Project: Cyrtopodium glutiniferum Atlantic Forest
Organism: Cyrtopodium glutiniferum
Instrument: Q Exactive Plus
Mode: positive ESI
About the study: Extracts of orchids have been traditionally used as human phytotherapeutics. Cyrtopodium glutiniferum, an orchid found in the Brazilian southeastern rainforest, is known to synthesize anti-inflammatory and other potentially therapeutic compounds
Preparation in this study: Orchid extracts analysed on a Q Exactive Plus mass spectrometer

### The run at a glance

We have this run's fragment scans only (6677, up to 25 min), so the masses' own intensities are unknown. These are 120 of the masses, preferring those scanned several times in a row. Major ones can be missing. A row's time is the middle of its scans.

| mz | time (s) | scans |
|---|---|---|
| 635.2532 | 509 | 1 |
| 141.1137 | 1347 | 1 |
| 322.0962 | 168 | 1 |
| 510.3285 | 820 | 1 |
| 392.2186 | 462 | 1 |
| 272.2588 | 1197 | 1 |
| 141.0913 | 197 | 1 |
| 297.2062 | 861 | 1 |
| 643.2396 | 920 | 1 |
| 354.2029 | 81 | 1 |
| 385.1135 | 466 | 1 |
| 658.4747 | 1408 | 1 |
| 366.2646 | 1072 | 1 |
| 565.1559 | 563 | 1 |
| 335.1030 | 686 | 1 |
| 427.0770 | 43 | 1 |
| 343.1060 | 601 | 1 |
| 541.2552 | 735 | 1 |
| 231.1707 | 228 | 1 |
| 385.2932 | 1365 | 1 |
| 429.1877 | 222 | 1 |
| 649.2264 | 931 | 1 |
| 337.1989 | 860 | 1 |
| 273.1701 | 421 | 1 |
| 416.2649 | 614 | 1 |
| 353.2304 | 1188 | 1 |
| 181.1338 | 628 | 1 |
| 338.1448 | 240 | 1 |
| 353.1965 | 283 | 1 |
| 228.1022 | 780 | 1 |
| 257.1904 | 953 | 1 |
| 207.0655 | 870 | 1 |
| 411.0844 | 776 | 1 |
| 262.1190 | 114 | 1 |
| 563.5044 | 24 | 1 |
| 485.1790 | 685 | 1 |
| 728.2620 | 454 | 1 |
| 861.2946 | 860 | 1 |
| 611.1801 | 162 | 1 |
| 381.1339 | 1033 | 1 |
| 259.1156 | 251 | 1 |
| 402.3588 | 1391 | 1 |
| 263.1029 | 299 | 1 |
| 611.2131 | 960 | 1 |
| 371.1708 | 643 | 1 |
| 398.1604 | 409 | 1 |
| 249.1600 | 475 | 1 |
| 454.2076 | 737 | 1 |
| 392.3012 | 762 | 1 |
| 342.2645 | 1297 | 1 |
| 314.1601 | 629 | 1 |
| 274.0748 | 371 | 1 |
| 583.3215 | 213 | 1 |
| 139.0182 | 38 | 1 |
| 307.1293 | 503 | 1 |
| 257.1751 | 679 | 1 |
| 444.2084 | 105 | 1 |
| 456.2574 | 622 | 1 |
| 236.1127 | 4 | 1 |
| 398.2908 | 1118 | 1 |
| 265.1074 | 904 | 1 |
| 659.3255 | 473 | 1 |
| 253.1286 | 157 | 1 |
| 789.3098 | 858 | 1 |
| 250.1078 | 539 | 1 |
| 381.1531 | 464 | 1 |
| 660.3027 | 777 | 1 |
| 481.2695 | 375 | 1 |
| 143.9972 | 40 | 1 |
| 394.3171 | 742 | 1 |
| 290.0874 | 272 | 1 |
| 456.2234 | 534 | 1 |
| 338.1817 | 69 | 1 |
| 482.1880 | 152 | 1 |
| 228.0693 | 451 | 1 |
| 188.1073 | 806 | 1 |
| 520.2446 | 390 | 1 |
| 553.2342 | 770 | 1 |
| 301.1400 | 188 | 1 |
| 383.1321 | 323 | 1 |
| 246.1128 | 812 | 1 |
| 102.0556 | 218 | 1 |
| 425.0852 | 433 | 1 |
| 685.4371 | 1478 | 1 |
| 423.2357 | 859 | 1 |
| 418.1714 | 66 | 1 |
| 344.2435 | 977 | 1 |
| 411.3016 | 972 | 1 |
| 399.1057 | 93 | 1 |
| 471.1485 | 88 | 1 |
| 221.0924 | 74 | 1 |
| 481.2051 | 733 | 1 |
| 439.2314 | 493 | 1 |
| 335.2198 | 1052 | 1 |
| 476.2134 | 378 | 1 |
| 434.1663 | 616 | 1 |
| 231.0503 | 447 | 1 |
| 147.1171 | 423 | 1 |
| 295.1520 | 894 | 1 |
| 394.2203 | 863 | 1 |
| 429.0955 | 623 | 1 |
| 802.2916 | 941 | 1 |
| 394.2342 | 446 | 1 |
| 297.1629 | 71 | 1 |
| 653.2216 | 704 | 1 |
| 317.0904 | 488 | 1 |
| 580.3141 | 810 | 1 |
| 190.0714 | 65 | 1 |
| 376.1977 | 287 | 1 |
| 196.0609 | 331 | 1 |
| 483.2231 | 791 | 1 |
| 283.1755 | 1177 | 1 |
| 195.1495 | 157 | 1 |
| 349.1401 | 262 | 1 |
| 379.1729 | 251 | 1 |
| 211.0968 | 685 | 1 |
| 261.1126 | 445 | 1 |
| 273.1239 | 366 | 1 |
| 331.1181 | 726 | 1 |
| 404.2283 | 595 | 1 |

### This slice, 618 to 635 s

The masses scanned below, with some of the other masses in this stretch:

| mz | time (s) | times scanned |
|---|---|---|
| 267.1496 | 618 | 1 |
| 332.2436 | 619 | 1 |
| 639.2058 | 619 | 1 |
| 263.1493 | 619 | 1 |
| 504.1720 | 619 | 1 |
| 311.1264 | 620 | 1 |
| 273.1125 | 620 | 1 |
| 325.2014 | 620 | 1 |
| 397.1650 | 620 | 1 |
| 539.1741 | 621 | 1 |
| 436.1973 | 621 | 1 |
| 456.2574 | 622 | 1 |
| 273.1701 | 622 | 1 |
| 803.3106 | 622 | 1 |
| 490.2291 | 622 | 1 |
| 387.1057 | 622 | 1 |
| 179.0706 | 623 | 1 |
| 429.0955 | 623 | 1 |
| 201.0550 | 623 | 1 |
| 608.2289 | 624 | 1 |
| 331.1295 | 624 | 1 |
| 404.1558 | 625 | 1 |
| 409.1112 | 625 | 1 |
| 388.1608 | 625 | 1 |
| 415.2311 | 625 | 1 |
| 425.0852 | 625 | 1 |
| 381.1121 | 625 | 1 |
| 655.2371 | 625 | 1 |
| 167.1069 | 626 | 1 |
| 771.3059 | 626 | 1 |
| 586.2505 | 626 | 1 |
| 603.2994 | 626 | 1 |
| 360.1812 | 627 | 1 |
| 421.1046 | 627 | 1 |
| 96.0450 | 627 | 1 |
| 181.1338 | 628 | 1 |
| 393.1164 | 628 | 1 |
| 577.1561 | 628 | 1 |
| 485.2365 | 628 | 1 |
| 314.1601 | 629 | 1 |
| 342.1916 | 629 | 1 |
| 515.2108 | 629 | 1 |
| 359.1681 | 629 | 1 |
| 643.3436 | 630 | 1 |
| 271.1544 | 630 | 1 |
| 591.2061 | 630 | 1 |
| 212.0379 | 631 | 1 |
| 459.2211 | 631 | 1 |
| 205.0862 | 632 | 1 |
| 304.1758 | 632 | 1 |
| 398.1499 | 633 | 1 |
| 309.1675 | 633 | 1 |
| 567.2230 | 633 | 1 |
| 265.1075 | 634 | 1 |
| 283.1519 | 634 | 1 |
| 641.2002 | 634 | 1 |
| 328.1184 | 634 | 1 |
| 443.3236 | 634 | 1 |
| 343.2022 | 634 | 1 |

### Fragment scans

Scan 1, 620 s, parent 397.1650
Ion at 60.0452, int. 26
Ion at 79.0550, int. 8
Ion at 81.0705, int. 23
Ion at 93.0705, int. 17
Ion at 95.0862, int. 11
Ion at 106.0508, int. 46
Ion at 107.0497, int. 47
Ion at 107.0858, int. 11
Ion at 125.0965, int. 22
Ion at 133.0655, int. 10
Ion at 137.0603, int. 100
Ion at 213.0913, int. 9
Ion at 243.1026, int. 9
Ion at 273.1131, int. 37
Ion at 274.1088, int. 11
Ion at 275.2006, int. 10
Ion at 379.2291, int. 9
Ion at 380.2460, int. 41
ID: Ion C23H25O6+, likely [M+H]+ of C23H24O6; structure open. (p = 0.77).
Peak assignments:
- 79.0550: C6H7+
- 81.0705: C6H9+
- 93.0705: C7H9+
- 95.0862: C7H11+
- 107.0497: C7H7O+
- 107.0858: C8H11+
- 125.0965: C8H13O+
- 133.0655: C9H9O+
- 137.0603: C8H9O2+
- 213.0913: C14H13O2+
- 243.1026: C15H15O3+
- 273.1131: C16H17O4+

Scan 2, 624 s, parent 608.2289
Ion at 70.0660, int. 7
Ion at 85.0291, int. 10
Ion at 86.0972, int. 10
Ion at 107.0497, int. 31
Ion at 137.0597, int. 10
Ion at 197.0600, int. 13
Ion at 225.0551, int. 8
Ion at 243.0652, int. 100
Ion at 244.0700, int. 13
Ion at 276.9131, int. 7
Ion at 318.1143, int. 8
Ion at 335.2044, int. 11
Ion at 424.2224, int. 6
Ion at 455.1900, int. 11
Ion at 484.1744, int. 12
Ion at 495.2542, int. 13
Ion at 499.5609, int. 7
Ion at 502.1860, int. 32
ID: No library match. No formula scored well. Fragments with one fitting formula: 107.0497 C7H7O+, 86.0972 C5H12N+, 85.0291 C4H5O2+, 70.0660 C4H8N+.

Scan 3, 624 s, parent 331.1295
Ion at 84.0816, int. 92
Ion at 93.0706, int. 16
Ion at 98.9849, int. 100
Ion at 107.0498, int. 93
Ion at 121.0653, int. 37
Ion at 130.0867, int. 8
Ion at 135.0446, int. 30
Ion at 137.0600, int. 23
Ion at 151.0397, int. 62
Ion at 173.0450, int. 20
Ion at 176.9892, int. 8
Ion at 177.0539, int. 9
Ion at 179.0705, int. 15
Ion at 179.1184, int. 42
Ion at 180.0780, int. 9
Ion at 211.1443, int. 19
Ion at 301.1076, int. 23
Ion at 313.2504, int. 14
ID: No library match. No formula scored well. Fragments with one fitting formula: 130.0867 C6H12NO2+, 121.0653 C8H9O+, 107.0498 C7H7O+, 93.0706 C7H9+, 84.0816 C5H10N+. Commonly read as 84.0816 (lysine or pipecolate immonium), though other structures fit.

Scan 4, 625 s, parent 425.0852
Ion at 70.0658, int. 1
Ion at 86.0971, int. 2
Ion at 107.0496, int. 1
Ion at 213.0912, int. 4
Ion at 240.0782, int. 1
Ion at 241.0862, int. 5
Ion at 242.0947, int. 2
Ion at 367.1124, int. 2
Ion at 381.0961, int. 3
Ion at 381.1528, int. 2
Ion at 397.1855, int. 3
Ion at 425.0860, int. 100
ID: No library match. No formula scored well. Precursor loses CO2 to 381.0961. Fragments with one fitting formula: 107.0496 C7H7O+, 86.0971 C5H12N+, 70.0658 C4H8N+. Commonly read as 86.0971 (leucine or isoleucine immonium), 70.0658 (proline immonium), though other structures fit.

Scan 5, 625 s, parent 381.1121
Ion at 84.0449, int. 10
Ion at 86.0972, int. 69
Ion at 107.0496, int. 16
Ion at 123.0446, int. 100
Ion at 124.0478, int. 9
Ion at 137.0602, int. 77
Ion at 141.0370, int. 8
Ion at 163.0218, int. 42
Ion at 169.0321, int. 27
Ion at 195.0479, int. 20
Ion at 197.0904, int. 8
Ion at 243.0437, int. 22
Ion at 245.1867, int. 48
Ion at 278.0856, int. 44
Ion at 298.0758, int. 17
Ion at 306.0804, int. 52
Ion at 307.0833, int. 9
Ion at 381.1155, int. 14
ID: Tentative composition C17H21N2O6S+. A better scan would help confirm this. (p = 0.77).
Peak assignments:
- 84.0449: C4H6NO+
- 86.0972: C5H12N+
- 107.0496: C7H7O+
- 123.0446: C7H7O2+
- 137.0602: C8H9O2+
- 141.0370: C7H9OS+
- 163.0218: C9H7OS+
- 169.0321: C8H9O2S+
- 195.0479: C10H11O2S+
- 278.0856: C14H16NO3S+
- 298.0758: C13H16NO5S+ (loss of C4H5NO)
- 306.0804: C15H16NO4S+ (loss of C2H5NO2)
- 381.1155: precursor

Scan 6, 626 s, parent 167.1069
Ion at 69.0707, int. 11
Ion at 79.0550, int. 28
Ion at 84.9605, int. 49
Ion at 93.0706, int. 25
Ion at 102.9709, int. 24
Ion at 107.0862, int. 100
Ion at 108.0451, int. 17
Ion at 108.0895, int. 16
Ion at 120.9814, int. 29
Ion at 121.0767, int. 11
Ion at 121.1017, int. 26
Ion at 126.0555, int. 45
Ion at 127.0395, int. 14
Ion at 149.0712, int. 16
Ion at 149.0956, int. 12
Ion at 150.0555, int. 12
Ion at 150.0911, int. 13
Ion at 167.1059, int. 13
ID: Ion C10H15O2+, likely [M+H]+ of C10H14O2; structure open.

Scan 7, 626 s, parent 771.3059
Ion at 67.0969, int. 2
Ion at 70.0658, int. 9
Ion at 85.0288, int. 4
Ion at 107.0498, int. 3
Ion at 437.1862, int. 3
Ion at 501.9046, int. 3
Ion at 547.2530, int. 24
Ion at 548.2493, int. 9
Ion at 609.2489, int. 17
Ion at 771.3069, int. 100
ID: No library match. No formula scored well. Fragments with one fitting formula: 107.0498 C7H7O+, 85.0288 C4H5O2+, 70.0658 C4H8N+. Commonly read as 70.0658 (proline immonium), though other structures fit.

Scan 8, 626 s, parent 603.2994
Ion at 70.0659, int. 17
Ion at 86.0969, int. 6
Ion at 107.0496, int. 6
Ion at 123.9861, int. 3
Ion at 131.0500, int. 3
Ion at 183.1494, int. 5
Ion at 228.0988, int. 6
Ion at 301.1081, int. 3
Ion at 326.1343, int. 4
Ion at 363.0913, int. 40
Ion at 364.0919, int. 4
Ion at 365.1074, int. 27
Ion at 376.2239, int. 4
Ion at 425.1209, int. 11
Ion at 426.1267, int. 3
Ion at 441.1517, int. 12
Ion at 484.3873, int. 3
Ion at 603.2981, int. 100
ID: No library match. No formula scored well. Fragments with one fitting formula: 107.0496 C7H7O+, 86.0969 C5H12N+, 70.0659 C4H8N+. Commonly read as 86.0969 (leucine or isoleucine immonium), 70.0659 (proline immonium), though other structures fit.

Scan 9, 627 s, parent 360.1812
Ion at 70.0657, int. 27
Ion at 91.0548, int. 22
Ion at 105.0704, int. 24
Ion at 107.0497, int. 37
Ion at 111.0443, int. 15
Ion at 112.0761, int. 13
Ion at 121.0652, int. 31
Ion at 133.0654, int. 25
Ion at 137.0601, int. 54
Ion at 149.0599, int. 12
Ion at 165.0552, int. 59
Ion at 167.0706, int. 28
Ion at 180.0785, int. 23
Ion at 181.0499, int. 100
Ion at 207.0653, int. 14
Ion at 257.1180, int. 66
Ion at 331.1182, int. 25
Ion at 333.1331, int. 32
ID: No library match. No formula scored well. Fragments with one fitting formula: 121.0652 C8H9O+, 112.0761 C6H10NO+, 111.0443 C6H7O2+, 107.0497 C7H7O+, 105.0704 C8H9+, 91.0548 C7H7+, 70.0657 C4H8N+. Commonly read as 91.0548 (benzyl or tropylium), 70.0657 (proline immonium), though other structures fit.

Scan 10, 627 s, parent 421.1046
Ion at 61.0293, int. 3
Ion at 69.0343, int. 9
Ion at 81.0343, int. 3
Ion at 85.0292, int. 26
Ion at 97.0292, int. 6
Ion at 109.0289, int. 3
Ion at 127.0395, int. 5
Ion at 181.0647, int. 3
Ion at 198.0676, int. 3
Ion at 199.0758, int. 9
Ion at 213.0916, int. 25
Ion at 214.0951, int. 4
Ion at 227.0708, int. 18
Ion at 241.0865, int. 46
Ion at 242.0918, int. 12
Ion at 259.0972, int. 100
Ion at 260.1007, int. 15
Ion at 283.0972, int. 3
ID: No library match. No formula scored well. Fragments with one fitting formula: 127.0395 C6H7O3+, 97.0292 C5H5O2+, 85.0292 C4H5O2+, 69.0343 C4H5O+.

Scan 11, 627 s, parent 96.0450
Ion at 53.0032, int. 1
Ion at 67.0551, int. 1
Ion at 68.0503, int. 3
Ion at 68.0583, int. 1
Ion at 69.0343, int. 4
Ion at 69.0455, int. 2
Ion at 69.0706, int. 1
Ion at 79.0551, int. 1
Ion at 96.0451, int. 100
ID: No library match. No formula scored well. Precursor loses HCN to 69.0343, CO to 68.0503. Fragments with one fitting formula: 69.0343 C4H5O+, 68.0503 C4H6N+.

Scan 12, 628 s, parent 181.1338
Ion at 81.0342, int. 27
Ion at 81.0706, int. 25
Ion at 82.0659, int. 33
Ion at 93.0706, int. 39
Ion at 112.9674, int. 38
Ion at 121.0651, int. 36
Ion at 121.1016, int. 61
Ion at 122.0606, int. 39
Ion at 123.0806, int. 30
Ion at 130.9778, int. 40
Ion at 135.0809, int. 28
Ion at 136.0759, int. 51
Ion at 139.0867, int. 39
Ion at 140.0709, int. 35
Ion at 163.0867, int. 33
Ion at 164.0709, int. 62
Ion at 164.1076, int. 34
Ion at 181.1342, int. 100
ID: Ion C10H17N2O+, likely [M+H]+ of C10H16N2O; structure open. (p = 0.85).
Candidates for C10H16N2O [M+H]+, with the chance of each:
- Rilmenidine, C1COC(NC(C2CC2)C2CC2)=N1: 0.24
- none of these: 0.76
Peak assignments:
- 81.0342: C5H5O+
- 81.0706: C6H9+
- 82.0659: C5H8N+ (loss of C5H9NO)
- 93.0706: C7H9+ (loss of C3H8N2O)
- 121.0651: C8H9O+ (loss of C2H8N2)
- 121.1016: C9H13+ (loss of CH4N2O)
- 122.0606: C7H8NO+ (loss of C3H9N)
- 123.0806: C8H11O+ (loss of C2H6N2)
- 135.0809: C9H11O+ (loss of CH6N2)
- 136.0759: C8H10NO+ (loss of C2H7N)
- 139.0867: C7H11N2O+ (loss of C3H6)
- 164.1076: C10H14NO+ (loss of NH3)
- 181.1342: precursor

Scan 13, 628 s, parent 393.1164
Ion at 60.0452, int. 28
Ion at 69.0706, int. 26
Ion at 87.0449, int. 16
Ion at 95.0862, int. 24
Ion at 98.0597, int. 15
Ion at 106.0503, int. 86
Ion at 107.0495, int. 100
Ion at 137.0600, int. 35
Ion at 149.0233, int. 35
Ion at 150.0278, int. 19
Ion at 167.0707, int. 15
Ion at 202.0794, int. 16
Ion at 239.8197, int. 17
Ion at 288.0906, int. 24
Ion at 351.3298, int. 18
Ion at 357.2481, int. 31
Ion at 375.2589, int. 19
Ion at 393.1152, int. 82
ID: Ion C17H22NaO9+, likely [M+Na]+ of C17H22O9; structure open. A better scan would help confirm this. (p = 0.92).
Candidates for C17H22O9 [M+Na]+, with the chance of each:
- O=C(O)CC(=O)OCC1OC(OCCc2ccccc2)C(O)C(O)C1O (in silico): 0.15
- none of these: 0.85
Peak assignments:
- 69.0706: C5H9+
- 87.0449: C4H7O2+
- 95.0862: C7H11+
- 107.0495: C7H7O+
- 137.0600: C8H9O2+
- 149.0233: C8H5O3+
- 167.0707: C9H11O3+
- 202.0794: C16H10+•
- 393.1152: precursor

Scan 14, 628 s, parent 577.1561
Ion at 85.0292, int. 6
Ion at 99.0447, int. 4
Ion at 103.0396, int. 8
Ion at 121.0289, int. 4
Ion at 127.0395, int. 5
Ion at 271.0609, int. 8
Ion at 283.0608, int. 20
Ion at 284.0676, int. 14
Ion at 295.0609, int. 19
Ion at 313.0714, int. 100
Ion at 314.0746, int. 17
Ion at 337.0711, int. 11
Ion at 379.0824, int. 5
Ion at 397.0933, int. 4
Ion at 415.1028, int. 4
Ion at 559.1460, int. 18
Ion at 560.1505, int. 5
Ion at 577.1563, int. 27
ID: [M+H]+ of C27H28O14; a weak lead is Vitexin 6''-(3-hydroxy-3-methylglutarate), CC(O)(CC(=O)O)CC(=O)OCC1OC(c2c(O)cc(O)c3c(=O)cc(-c4ccc(O)cc4)oc23)C(O)C(O)C1O or something close to it. (p = 0.51).
Candidates for C27H28O14 [M+H]+, with the chance of each:
- Vitexin 6''-(3-hydroxy-3-methylglutarate), CC(O)(CC(=O)O)CC(=O)OCC1OC(c2c(O)cc(O)c3c(=O)cc(-c4ccc(O)cc4)oc23)C(O)C(O)C1O: 0.34
- none of these: 0.66
Peak assignments:
- 85.0292: C4H5O2+
- 99.0447: C5H7O2+
- 103.0396: C4H7O3+
- 121.0289: C7H5O2+
- 127.0395: C6H7O3+
- 271.0609: C15H11O5+
- 283.0608: C16H11O5+
- 295.0609: C17H11O5+
- 313.0714: C17H13O6+
- 379.0824: C21H15O7+
- 559.1460: C27H27O13+ (loss of H2O)
- 577.1563: precursor

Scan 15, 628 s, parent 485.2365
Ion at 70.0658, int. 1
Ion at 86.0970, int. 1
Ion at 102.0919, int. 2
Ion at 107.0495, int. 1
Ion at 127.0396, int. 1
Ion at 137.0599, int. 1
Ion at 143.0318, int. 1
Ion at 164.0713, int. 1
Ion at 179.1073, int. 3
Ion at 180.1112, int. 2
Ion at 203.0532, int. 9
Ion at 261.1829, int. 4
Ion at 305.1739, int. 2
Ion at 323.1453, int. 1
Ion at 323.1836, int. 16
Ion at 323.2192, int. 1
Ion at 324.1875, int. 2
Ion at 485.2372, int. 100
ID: Ion C22H38NaO10+, likely [M+Na]+ of C22H38O10; structure open.

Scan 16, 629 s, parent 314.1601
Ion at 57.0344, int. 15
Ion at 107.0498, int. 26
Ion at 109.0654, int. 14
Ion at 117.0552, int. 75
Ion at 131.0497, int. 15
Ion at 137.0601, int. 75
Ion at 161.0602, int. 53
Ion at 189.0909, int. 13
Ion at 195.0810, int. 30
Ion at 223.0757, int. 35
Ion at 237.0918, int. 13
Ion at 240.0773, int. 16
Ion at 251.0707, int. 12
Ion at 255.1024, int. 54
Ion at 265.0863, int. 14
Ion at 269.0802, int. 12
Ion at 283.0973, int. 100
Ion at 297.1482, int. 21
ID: Ion C15H24NO6+, likely [M+NH4]+ of C15H20O6; structure open. (p = 0.96).
Candidates for C15H20O6 [M+NH4]+, with the chance of each:
- COc1cc(C=CCO)ccc1OC(CO)COC(C)=O (in silico): 0.12
- none of these: 0.88
Peak assignments:
- 57.0344: C3H5O+
- 107.0498: C7H7O+
- 109.0654: C7H9O+
- 117.0552: C5H9O3+
- 131.0497: C9H7O+
- 137.0601: C8H9O2+
- 161.0602: C10H9O2+
- 195.0810: C14H11O+

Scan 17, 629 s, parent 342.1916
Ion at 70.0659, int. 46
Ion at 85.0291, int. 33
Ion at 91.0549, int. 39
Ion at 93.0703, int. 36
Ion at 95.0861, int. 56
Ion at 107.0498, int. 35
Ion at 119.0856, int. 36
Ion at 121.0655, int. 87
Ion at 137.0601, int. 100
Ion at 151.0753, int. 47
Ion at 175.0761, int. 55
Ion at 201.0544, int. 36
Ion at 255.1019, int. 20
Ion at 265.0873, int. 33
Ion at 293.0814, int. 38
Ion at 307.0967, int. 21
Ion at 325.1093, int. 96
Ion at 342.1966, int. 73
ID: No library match. No formula scored well. Fragments with one fitting formula: 121.0655 C8H9O+, 107.0498 C7H7O+, 95.0861 C7H11+, 93.0703 C7H9+, 91.0549 C7H7+, 85.0291 C4H5O2+, 70.0659 C4H8N+. Commonly read as 91.0549 (benzyl or tropylium), 70.0659 (proline immonium), though other structures fit.

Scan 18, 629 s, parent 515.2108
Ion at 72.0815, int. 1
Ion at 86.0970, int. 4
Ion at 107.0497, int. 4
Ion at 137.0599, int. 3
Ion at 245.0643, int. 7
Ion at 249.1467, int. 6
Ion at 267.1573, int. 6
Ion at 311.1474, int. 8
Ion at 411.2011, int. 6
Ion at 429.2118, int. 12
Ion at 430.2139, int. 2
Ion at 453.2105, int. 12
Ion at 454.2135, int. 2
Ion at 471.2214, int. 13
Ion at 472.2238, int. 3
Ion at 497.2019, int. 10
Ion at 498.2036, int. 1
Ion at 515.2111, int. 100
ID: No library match. No formula scored well. Precursor loses H2O to 497.2019, C3H2O3 to 429.2118. Fragments with one fitting formula: 107.0497 C7H7O+, 86.0970 C5H12N+, 72.0815 C4H10N+. Commonly read as 86.0970 (leucine or isoleucine immonium), though other structures fit.

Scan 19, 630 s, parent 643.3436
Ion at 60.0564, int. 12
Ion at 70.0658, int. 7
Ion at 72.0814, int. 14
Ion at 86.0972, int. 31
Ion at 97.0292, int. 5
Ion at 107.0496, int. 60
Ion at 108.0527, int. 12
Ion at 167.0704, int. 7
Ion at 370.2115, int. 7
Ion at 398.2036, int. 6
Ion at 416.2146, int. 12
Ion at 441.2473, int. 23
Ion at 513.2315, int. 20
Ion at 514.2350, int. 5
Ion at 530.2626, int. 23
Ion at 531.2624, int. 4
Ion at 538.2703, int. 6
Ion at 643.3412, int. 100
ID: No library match. No formula scored well. Fragments with one fitting formula: 107.0496 C7H7O+, 97.0292 C5H5O2+, 86.0972 C5H12N+, 72.0814 C4H10N+, 70.0658 C4H8N+. Commonly read as 86.0972 (leucine or isoleucine immonium), though other structures fit.

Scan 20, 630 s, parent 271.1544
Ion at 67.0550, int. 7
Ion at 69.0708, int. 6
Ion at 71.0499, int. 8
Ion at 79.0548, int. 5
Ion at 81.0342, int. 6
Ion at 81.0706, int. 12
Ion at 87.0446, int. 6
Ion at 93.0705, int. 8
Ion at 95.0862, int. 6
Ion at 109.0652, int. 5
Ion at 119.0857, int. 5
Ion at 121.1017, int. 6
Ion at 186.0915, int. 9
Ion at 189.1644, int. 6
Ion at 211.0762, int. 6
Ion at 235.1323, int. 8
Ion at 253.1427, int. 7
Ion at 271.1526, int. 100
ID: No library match. No formula scored well. Fragments with one fitting formula: 121.1017 C9H13+, 119.0857 C9H11+, 109.0652 C7H9O+, 95.0862 C7H11+, 93.0705 C7H9+, 87.0446 C4H7O2+, 81.0706 C6H9+, 81.0342 C5H5O+, 79.0548 C6H7+, 71.0499 C4H7O+, 67.0550 C5H7+.

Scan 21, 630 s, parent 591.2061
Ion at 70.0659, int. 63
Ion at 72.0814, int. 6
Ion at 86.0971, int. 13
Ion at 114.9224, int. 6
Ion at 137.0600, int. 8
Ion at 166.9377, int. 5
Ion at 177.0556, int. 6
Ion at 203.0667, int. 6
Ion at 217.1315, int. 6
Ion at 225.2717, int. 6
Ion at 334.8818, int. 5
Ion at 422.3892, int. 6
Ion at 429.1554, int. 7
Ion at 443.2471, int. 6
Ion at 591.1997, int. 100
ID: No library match. No formula scored well. Precursor loses C6H10O5 to 429.1554. Fragments with one fitting formula: 86.0971 C5H12N+, 72.0814 C4H10N+, 70.0659 C4H8N+. Commonly read as 86.0971 (leucine or isoleucine immonium), 70.0659 (proline immonium), though other structures fit.

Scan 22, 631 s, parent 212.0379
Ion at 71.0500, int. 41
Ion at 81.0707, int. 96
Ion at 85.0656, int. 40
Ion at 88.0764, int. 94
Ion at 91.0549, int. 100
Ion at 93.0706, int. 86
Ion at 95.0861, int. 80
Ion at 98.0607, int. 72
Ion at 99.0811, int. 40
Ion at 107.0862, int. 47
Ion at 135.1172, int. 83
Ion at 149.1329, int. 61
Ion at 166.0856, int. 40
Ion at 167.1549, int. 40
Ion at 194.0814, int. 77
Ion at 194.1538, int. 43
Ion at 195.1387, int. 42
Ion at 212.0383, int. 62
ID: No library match. Ranked ion formulas (unconfirmed): C9H10NO3S+, score 0.66. If right, neutral C9H9NO3S, [M+H]+. If C9H10NO3S+: peaks explained: 98.0607 C5H8NO+, 93.0706 C7H9+, 91.0549 C7H7+, 81.0707 C6H9+, 71.0500 C4H7O+.

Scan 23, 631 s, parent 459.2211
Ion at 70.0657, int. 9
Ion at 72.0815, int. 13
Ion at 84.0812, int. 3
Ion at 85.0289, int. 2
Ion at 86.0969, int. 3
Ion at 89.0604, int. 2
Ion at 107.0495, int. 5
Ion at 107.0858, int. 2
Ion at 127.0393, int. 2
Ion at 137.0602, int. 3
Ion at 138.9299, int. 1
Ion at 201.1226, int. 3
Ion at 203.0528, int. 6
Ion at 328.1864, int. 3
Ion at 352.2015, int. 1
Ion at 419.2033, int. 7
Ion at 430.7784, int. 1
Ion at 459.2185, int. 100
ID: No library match. No formula scored well. Fragments with one fitting formula: 127.0393 C6H7O3+, 107.0858 C8H11+, 107.0495 C7H7O+, 89.0604 C4H9O2+, 86.0969 C5H12N+, 85.0289 C4H5O2+, 84.0812 C5H10N+, 72.0815 C4H10N+, 70.0657 C4H8N+. Commonly read as 86.0969 (leucine or isoleucine immonium), 84.0812 (lysine or pipecolate immonium), 70.0657 (proline immonium), though other structures fit.

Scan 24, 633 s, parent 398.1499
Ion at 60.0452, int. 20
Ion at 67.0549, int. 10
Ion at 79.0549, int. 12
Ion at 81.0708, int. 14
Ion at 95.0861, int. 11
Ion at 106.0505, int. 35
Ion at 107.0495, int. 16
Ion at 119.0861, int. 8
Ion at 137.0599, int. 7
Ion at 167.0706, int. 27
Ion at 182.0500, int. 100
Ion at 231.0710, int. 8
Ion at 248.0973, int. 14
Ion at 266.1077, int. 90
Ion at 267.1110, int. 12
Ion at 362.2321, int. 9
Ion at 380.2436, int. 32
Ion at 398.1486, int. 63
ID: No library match. No formula scored well. Precursor loses C5H8O4 to 266.1077. Fragments with one fitting formula: 119.0861 C9H11+, 107.0495 C7H7O+, 106.0505 C3H8NO3+, 95.0861 C7H11+, 81.0708 C6H9+, 79.0549 C6H7+, 67.0549 C5H7+.

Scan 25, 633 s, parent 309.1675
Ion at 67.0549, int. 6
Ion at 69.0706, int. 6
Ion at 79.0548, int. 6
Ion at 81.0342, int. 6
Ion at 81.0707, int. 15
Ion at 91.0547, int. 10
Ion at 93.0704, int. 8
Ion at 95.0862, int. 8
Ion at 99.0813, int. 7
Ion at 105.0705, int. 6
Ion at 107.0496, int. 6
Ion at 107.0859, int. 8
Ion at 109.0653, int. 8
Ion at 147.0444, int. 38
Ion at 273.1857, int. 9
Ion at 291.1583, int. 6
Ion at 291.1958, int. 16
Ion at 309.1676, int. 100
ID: Ion C15H26NaO5+, likely [M+Na]+ of C15H26O5; structure open. (p = 0.78).
Peak assignments:
- 67.0549: C5H7+
- 69.0706: C5H9+
- 79.0548: C6H7+
- 81.0342: C5H5O+
- 81.0707: C6H9+
- 91.0547: C7H7+
- 93.0704: C7H9+
- 95.0862: C7H11+
- 99.0813: C6H11O+
- 105.0705: C8H9+
- 107.0496: C7H7O+
- 107.0859: C8H11+
- 109.0653: C7H9O+
- 147.0444: C9H7O2+
- 291.1583: C15H24NaO4+ (loss of H2O)
- 309.1676: precursor

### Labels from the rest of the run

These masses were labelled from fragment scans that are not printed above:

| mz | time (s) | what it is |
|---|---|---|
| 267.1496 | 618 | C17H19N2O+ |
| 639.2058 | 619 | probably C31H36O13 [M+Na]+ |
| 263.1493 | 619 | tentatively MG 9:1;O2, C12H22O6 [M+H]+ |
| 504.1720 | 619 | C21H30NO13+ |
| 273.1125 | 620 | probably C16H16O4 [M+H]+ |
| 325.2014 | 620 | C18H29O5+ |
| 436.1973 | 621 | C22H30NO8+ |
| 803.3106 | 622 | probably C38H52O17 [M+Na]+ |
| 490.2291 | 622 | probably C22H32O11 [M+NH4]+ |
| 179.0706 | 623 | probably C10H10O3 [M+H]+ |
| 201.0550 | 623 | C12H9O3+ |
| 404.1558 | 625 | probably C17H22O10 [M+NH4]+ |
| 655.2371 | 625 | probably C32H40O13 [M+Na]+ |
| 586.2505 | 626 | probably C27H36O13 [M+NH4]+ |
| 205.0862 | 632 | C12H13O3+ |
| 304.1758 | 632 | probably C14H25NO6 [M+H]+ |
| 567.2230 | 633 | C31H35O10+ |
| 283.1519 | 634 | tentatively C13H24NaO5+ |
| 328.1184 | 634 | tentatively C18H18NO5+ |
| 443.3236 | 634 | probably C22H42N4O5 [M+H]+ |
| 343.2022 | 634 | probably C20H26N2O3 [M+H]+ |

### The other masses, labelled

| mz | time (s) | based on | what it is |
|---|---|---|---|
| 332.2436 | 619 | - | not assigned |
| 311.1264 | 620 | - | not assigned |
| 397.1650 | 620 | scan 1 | probably C23H24O6 [M+H]+ |
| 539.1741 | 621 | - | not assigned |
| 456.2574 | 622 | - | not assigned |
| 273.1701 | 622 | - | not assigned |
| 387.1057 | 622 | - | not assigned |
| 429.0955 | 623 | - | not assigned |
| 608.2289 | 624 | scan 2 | not assigned |
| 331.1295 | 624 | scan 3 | not assigned |
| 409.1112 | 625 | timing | probably [M+Na]+ of the molecule that gives 404.1558 (C17H22O10) |
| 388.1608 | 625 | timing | probably [M+NH4]+ of the molecule that gives 393.1164 (C17H22O9) |
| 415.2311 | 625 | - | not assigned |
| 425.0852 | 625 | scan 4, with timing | probably [M+K]+ of the molecule that gives 404.1558 (C17H22O10) |
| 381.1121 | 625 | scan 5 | tentatively C17H21N2O6S+ |
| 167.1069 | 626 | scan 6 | probably C10H14O2 [M+H]+ |
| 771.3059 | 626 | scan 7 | not assigned |
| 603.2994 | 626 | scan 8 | not assigned |
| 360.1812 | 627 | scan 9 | not assigned |
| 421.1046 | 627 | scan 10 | not assigned |
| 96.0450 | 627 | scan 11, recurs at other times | not assigned (perhaps background, or a peak's tail) |
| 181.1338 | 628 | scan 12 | probably C10H16N2O [M+H]+ |
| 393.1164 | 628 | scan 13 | probably C17H22O9 [M+Na]+ |
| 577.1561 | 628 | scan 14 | tentatively Vitexin 6''-(3-hydroxy-3-methylglutarate) or an isomer, C27H28O14 [M+H]+ |
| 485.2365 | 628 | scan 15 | probably C22H38O10 [M+Na]+ |
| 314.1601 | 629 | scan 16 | probably C15H20O6 [M+NH4]+ |
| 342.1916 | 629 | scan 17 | not assigned |
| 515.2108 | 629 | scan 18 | not assigned |
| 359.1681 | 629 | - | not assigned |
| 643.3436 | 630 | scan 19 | not assigned |
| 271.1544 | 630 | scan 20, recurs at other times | not assigned (perhaps background, or a peak's tail) |
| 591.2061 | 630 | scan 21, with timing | probably [M+Na]+ of the molecule that gives 586.2505 (C27H36O13) |
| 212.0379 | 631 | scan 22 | not assigned |
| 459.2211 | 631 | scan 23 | not assigned |
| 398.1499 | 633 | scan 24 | not assigned |
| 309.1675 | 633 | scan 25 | probably C15H26O5 [M+Na]+ |
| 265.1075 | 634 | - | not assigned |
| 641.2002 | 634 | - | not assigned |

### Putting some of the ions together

- At 625 s, 3 masses probably come from one molecule, C17H22O10: 404.1558 [M+NH4]+, 409.1112 [M+Na]+ and 425.0852 [M+K]+.
- At 626 s, 2 masses probably come from one molecule, C27H36O13: 586.2505 [M+NH4]+ and 591.2061 [M+Na]+.
- At 628 s, 2 masses probably come from one molecule, C17H22O9: 393.1164 [M+Na]+ and 388.1608 [M+NH4]+.